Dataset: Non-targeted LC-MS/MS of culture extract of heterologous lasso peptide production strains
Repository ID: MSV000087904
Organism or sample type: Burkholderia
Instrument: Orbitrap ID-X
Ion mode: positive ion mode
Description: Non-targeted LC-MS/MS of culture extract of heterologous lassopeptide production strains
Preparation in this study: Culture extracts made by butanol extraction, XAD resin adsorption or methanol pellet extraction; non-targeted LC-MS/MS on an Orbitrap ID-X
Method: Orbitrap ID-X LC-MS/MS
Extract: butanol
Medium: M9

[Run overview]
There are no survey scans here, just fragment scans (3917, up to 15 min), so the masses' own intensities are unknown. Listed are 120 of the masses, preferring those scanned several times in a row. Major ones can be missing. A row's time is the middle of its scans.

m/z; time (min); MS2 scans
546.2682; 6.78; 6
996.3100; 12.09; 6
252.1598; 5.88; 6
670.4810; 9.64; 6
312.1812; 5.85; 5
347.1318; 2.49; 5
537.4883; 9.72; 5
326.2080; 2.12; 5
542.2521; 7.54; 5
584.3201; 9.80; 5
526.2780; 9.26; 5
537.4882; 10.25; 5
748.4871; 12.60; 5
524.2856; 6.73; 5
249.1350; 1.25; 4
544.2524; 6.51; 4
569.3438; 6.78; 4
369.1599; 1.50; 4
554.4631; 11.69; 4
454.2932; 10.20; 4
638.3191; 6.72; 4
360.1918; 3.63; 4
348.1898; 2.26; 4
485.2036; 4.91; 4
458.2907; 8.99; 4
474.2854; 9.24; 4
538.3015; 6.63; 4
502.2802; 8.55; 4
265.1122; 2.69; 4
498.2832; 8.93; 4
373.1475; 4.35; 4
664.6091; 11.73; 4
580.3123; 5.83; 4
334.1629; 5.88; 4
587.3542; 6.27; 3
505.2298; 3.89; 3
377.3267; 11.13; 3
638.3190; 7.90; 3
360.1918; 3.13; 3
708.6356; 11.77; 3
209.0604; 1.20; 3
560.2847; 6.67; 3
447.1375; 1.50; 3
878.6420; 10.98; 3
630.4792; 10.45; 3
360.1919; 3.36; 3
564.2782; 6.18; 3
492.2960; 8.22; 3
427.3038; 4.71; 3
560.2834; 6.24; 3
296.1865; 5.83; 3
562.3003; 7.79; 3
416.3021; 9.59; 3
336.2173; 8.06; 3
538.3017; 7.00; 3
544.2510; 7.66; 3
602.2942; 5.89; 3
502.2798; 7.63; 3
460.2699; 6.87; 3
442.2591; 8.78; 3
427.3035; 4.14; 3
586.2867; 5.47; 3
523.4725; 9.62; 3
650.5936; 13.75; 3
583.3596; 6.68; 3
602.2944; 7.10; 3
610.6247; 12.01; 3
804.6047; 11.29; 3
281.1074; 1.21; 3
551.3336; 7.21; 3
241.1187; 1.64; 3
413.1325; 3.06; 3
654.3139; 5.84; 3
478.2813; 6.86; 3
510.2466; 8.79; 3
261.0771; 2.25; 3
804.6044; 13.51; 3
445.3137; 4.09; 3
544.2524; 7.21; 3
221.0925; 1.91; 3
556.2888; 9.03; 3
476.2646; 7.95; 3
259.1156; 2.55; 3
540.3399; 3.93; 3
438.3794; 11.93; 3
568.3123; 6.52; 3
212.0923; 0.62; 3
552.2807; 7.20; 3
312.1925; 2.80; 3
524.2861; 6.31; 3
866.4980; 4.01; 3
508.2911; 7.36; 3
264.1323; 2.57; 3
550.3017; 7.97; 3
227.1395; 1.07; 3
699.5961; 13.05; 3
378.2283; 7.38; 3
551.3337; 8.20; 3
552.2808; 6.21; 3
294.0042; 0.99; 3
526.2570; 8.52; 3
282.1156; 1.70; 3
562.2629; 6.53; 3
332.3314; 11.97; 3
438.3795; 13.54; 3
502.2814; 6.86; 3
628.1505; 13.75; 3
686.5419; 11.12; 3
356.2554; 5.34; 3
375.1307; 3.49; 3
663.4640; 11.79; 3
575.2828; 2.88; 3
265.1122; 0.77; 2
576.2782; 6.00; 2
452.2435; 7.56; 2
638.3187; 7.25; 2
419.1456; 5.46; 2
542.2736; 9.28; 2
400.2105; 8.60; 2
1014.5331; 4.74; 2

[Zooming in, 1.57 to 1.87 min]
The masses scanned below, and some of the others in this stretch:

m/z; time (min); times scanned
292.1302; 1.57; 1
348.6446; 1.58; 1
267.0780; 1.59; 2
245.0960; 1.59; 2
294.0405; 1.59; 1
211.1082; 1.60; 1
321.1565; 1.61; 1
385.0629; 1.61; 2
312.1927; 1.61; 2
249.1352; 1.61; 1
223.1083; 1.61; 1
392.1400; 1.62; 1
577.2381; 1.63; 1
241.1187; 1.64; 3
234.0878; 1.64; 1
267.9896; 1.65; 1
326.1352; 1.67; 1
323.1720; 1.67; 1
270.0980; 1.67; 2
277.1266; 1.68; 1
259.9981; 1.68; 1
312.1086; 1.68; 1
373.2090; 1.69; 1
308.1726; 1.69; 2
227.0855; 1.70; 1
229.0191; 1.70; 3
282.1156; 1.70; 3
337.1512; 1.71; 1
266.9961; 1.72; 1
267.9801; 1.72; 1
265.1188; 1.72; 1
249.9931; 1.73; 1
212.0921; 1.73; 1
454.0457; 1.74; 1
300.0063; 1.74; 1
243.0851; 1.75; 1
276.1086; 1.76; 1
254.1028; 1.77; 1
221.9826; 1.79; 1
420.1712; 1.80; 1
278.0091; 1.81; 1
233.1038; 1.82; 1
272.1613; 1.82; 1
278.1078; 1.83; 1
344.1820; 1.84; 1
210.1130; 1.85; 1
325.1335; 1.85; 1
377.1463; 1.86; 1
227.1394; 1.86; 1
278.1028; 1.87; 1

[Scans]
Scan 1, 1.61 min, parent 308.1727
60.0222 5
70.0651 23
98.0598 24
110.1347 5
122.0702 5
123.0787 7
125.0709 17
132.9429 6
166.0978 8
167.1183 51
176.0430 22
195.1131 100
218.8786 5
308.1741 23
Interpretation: Likely formula C14H21N5O3 ([M+H]+, ion C14H22N5O3+). Estimated probability 0.75.
Peak assignments: 308.1741 = precursor | 195.1131 = C10H15N2O2+ | 167.1183 = C9H15N2O+ | 166.0978 = C8H12N3O+ | 125.0709 = C6H9N2O+ | 98.0598 = C5H8NO+ | 70.0651 = C4H8N+

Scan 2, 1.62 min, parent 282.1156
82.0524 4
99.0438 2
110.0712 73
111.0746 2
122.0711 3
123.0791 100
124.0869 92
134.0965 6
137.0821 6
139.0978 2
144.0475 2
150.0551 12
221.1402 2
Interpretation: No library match. No confident formula. By mass alone: 137.0821 C6H9N4+, 134.0965 C9H12N+, 124.0869 C6H10N3+, 110.0712 C5H8N3+.

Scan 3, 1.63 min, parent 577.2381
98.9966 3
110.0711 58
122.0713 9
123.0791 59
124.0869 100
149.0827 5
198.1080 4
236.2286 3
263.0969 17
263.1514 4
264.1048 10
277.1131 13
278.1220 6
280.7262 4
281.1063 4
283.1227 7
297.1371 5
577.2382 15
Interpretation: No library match. No confident formula. By mass alone: 124.0869 C6H10N3+, 122.0713 C6H8N3+, 110.0711 C5H8N3+.

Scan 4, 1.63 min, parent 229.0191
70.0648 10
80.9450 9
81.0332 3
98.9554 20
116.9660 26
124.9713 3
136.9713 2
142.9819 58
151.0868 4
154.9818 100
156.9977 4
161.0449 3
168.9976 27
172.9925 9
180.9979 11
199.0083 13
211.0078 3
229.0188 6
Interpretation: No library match. No confident formula. Precursor loses CH2O to 199.0083, C2H4O2 to 168.9976.

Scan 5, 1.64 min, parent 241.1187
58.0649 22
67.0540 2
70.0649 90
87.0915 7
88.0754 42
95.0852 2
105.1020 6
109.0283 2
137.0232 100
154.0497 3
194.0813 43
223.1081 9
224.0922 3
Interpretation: Likely formula C11H16N2O4 ([M+H]+, ion C11H17N2O4+). Estimated probability 0.98.
Chance of each structure for C11H16N2O4 [M+H]+: NCCC(O)CNC(=O)c1cccc(O)c1O (in silico), p=0.06 | NCCC(O)CNC(=O)c1cc(O)ccc1O (in silico), p=0.05 | none of these, p=0.89
Peak assignments: 223.1081 = C11H15N2O3+ (H2O lost) | 194.0813 = C10H12NO3+ (CH5NO lost) | 137.0232 = C7H5O3+ | 105.1020 = C4H13N2O+ | 88.0754 = C4H10NO+ | 87.0915 = C4H11N2+ | 70.0649 = C4H8N+ | 58.0649 = C3H8N+

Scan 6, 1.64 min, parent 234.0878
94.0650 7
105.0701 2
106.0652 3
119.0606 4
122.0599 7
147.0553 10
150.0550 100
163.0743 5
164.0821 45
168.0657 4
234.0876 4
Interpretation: Best ion formula, uncertain: C11H12N3O3+. Estimated probability 0.69.
Peak assignments: 234.0876 = precursor | 168.0657 = C8H10NO3+ (C3H2N2 lost) | 164.0821 = C8H10N3O+ (C3H2O2 lost) | 150.0550 = C8H8NO2+ (C3H4N2O lost) | 147.0553 = C8H7N2O+ (C3H5NO2 lost) | 122.0599 = C7H8NO+ | 94.0650 = C6H8N+

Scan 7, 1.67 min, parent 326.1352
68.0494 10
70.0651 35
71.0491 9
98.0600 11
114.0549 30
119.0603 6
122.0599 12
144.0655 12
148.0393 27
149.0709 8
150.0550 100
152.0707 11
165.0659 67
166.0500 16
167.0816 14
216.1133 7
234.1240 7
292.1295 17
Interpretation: Likely formula C14H19N3O6 ([M+H]+, ion C14H20N3O6+). Estimated probability 0.94.
Peak assignments: 234.1240 = C12H16N3O2+ (C2H4O4 lost) | 216.1133 = C12H14N3O+ | 167.0816 = C8H11N2O2+ | 166.0500 = C8H8NO3+ | 165.0659 = C8H9N2O2+ | 152.0707 = C8H10NO2+ | 150.0550 = C8H8NO2+ | 149.0709 = C8H9N2O+ | 148.0393 = C8H6NO2+ | 144.0655 = C6H10NO3+ | 122.0599 = C7H8NO+ | 119.0603 = C7H7N2+ | 114.0549 = C5H8NO2+ | 98.0600 = C5H8NO+ | 71.0491 = C4H7O+ | 70.0651 = C4H8N+ | 68.0494 = C4H6N+

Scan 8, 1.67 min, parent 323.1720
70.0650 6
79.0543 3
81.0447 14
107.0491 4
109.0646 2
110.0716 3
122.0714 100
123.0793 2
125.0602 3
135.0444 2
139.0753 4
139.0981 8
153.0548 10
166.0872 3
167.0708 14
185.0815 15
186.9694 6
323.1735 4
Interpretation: Best ion formula, uncertain: C15H23N4O4+. Estimated probability 0.57.
Peak assignments: 323.1735 = precursor | 185.0815 = C9H13O4+ | 167.0708 = C9H11O3+ | 153.0548 = C8H9O3+ | 139.0981 = C6H11N4+ | 122.0714 = C6H8N3+ | 107.0491 = C7H7O+ | 81.0447 = C4H5N2+ | 70.0650 = C4H8N+

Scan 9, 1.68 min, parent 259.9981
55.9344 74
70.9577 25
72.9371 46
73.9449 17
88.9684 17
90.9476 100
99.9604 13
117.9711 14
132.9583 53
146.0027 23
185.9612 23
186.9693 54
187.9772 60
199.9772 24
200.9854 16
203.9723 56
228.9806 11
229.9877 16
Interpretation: Reads as inorganic or metal-containing ion. Estimated probability 0.80.

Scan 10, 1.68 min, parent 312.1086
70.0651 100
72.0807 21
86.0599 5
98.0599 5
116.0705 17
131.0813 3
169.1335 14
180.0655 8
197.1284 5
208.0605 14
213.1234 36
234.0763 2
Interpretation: Best ion formula, uncertain: C14H18NO7+. This ion alone may not settle the call. Estimated probability 0.65.
Peak assignments: 208.0605 = C10H10NO4+ | 180.0655 = C9H10NO3+ | 116.0705 = C5H10NO2+ | 98.0599 = C5H8NO+ | 86.0599 = C4H8NO+ | 72.0807 = C4H10N+ | 70.0651 = C4H8N+

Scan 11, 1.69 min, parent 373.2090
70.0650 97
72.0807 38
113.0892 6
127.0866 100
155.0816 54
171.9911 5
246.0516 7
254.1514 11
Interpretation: Likely formula C16H28N4O6 ([M+H]+, ion C16H29N4O6+). A better scan would help confirm this. Estimated probability 0.82.
Chance of each structure for C16H28N4O6 [M+H]+: CC(C)C(N)C(=O)NCC(=O)N1CCCC1C(=O)NC(C(=O)O)C(C)O (in silico), p=0.13 | none of these, p=0.87
Peak assignments: 155.0816 = C7H11N2O2+ | 127.0866 = C6H11N2O+ | 72.0807 = C4H10N+ | 70.0650 = C4H8N+

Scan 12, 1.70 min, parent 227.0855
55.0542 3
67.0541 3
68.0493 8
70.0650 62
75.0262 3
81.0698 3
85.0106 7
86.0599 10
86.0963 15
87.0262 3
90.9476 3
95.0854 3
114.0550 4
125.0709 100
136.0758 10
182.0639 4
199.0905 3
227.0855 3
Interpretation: Ion formula C10H15N2O2S+; adduct and structure open. This ion alone may not settle the call. Estimated probability 0.95.
Peak assignments: 227.0855 = precursor | 182.0639 = C9H12NOS+ (CH3NO lost) | 136.0758 = C8H10NO+ (C2H5NOS lost) | 125.0709 = C6H9N2O+ | 86.0963 = C5H12N+ | 86.0599 = C4H8NO+ | 85.0106 = C4H5S+ | 70.0650 = C4H8N+ | 68.0493 = C4H6N+

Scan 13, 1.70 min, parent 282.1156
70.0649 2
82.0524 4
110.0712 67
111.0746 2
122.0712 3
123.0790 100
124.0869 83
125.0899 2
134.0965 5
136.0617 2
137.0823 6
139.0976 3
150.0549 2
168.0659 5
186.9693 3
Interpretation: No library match. No confident formula. By mass alone: 134.0965 C9H12N+, 124.0869 C6H10N3+, 110.0712 C5H8N3+.

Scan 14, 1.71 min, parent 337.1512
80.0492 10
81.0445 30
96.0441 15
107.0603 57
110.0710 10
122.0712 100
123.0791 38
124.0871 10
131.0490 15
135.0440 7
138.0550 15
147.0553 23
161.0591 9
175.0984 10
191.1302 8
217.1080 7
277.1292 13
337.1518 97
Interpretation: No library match. Ranked ion formulas (unconfirmed): C15H21N4O5+ 0.45. Precursor loses C2H4O2 to 277.1292, C6H10O5 to 175.0984. By mass alone: 138.0550 C7H8NO2+, 122.0712 C6H8N3+, 110.0710 C5H8N3+, 107.0603 C6H7N2+, 81.0445 C4H5N2+, 80.0492 C5H6N+.

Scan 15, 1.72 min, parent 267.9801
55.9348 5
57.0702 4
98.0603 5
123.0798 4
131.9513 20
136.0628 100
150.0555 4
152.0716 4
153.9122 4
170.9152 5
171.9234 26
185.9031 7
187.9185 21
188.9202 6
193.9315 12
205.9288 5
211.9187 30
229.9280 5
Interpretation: Reads as inorganic or metal-containing ion. Estimated probability 0.80.

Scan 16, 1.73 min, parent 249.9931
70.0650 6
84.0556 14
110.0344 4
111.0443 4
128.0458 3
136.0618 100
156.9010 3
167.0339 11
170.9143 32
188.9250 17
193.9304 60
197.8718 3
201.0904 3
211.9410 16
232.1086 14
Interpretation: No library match. No confident formula. Precursor loses C4H8 to 193.9304.

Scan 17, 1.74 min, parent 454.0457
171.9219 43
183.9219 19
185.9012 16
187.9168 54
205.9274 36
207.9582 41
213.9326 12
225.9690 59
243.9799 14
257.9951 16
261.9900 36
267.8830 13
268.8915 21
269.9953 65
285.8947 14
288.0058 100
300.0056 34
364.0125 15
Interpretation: Reads as inorganic or metal-containing ion. Estimated probability 0.80.

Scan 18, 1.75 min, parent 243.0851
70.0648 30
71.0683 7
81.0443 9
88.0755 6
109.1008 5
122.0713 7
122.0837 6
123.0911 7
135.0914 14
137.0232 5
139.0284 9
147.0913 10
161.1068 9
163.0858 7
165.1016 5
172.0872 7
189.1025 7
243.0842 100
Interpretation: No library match. No confident formula. By mass alone: 147.0913 C9H11N2+, 135.0914 C8H11N2+, 123.0911 C7H11N2+, 122.0713 C6H8N3+, 109.1008 C8H13+, 88.0755 C4H10NO+, 81.0443 C4H5N2+, 70.0648 C4H8N+.

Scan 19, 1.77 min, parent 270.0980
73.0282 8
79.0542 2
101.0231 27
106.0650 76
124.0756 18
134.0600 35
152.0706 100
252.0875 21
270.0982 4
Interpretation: [M+H]+ of C12H15NO6; a weak lead is Cc1ncc(COC(=O)CCC(=O)O)c(CO)c1O or something close to it. Estimated probability 0.52.
Chance of each structure for C12H15NO6 [M+H]+: Cc1ncc(COC(=O)CCC(=O)O)c(CO)c1O, p=0.39 | none of these, p=0.61
Peak assignments: 270.0982 = precursor | 252.0875 = C12H14NO5+ (H2O lost) | 152.0706 = C8H10NO2+ | 134.0600 = C8H8NO+ | 124.0756 = C7H10NO+ | 106.0650 = C7H8N+ | 101.0231 = C4H5O3+ | 73.0282 = C3H5O2+

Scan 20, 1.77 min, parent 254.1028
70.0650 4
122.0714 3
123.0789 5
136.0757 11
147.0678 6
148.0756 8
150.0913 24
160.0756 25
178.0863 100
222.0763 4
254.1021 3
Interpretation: Likely formula C12H15NO5 ([M+H]+, ion C12H16NO5+). Estimated probability 0.86.
Peak assignments: 254.1021 = precursor | 222.0763 = C11H12NO4+ (CH4O lost) | 178.0863 = C10H12NO2+ (C2H4O3 lost) | 160.0756 = C10H10NO+ (C2H6O4 lost) | 150.0913 = C9H12NO+ | 148.0756 = C9H10NO+ | 136.0757 = C8H10NO+

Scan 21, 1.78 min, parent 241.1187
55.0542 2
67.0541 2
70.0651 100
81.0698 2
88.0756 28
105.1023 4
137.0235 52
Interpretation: Likely formula C11H16N2O4 ([M+H]+, ion C11H17N2O4+). Estimated probability 0.97.
Chance of each structure for C11H16N2O4 [M+H]+: NCCC(O)CNC(=O)c1cccc(O)c1O (in silico), p=0.06 | NCCC(O)CNC(=O)c1cc(O)ccc1O (in silico), p=0.05 | none of these, p=0.89
Peak assignments: 137.0235 = C7H5O3+ | 105.1023 = C4H13N2O+ | 88.0756 = C4H10NO+ | 70.0651 = C4H8N+

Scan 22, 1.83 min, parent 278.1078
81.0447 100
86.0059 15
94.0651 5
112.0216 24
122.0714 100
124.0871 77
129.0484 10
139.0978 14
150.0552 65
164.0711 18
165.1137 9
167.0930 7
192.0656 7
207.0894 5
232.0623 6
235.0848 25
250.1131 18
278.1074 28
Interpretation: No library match. Ranked ion formulas (unconfirmed): C12H16N5OS+ 0.46. Precursor loses CO to 250.1131. By mass alone: 139.0978 C6H11N4+, 124.0871 C6H10N3+, 122.0714 C6H8N3+, 81.0447 C4H5N2+.

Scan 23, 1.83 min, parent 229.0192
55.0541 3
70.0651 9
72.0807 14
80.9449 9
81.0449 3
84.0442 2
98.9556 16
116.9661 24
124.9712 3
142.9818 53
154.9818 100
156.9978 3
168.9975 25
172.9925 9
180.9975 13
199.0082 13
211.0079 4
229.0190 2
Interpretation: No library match. No confident formula. Precursor loses CH2O to 199.0082, C2H4O2 to 168.9975.

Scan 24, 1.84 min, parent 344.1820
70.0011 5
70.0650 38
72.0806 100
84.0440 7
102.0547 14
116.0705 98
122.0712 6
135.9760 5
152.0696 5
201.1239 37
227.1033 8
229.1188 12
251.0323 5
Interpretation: Likely formula C15H25N3O6 ([M+H]+, ion C15H26N3O6+). Estimated probability 0.99. Class: Carboxylic acids and derivatives.
Chance of each structure for C15H25N3O6 [M+H]+: Val-Glu-Pro, CC(C)C(N)C(=O)NC(CCC(=O)O)C(=O)N1CCCC1C(=O)O, p=0.38 | Glu-Val-Pro, CC(C)C(NC(=O)C(N)CCC(=O)O)C(=O)N1CCCC1C(=O)O, p=0.11 | none of these, p=0.51
Peak assignments: 229.1188 = C10H17N2O4+ | 227.1033 = C10H15N2O4+ | 201.1239 = C9H17N2O3+ | 152.0696 = C8H10NO2+ | 122.0712 = C6H8N3+ | 116.0705 = C5H10NO2+ | 102.0547 = C4H8NO2+ | 84.0440 = C4H6NO+ | 72.0806 = C4H10N+ | 70.0650 = C4H8N+

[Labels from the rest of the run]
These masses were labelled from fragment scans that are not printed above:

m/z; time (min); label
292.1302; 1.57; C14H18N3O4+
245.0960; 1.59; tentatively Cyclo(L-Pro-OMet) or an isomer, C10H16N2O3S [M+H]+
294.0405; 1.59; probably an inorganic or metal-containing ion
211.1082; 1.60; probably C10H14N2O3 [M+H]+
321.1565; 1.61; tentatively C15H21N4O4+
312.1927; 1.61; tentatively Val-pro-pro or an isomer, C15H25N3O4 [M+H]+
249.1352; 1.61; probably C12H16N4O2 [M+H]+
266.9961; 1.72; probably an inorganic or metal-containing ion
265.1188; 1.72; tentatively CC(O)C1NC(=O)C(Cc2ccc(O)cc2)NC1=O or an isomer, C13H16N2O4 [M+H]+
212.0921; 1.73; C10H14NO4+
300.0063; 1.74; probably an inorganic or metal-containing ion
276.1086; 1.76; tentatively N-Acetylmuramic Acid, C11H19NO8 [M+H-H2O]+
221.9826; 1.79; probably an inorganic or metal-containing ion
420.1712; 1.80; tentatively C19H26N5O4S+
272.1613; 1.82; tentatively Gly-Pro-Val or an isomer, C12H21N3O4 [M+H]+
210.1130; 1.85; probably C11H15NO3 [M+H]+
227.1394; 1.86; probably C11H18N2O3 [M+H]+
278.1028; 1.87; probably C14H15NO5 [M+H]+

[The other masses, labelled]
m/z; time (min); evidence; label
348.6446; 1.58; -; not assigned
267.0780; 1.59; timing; probably [M+Na]+ of the molecule that gives 245.0960 (tentatively Cyclo(L-Pro-OMet) or an isomer)
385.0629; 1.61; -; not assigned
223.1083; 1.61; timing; probably [M+H-H2O]+ of the molecule that gives 241.1187 (C11H16N2O4)
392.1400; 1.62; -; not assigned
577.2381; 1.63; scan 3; not assigned
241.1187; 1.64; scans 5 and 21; probably C11H16N2O4 [M+H]+
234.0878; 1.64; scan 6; tentatively C11H12N3O3+
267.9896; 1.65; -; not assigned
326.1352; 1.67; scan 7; probably C14H19N3O6 [M+H]+
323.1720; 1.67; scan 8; tentatively C15H23N4O4+
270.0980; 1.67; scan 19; tentatively Cc1ncc(COC(=O)CCC(=O)O)c(CO)c1O or an isomer, C12H15NO6 [M+H]+
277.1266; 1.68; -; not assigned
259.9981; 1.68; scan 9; probably an inorganic or metal-containing ion
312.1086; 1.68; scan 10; tentatively C14H18NO7+
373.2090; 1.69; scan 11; probably C16H28N4O6 [M+H]+
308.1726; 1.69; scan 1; probably C14H21N5O3 [M+H]+
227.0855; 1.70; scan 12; probably C10H15N2O2S+
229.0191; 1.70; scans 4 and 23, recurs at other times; not assigned (perhaps background, or a peak's tail)
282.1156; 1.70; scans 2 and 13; not assigned
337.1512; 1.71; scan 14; not assigned
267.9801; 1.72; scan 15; probably an inorganic or metal-containing ion
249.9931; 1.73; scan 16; not assigned
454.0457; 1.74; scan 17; probably an inorganic or metal-containing ion
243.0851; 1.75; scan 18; not assigned
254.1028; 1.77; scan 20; probably C12H15NO5 [M+H]+
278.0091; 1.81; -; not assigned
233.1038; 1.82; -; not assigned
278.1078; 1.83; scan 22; not assigned
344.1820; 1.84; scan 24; probably C15H25N3O6 [M+H]+
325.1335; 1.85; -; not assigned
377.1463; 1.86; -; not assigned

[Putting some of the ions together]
- At 1.59 min, 2 masses probably come from one molecule, tentatively Cyclo(L-Pro-OMet) or an isomer (C10H16N2O3S): 245.0960 [M+H]+ and 267.0780 [M+Na]+.
- At 1.64 min, 2 masses probably come from one molecule, C11H16N2O4: 241.1187 [M+H]+ and 223.1083 [M+H-H2O]+.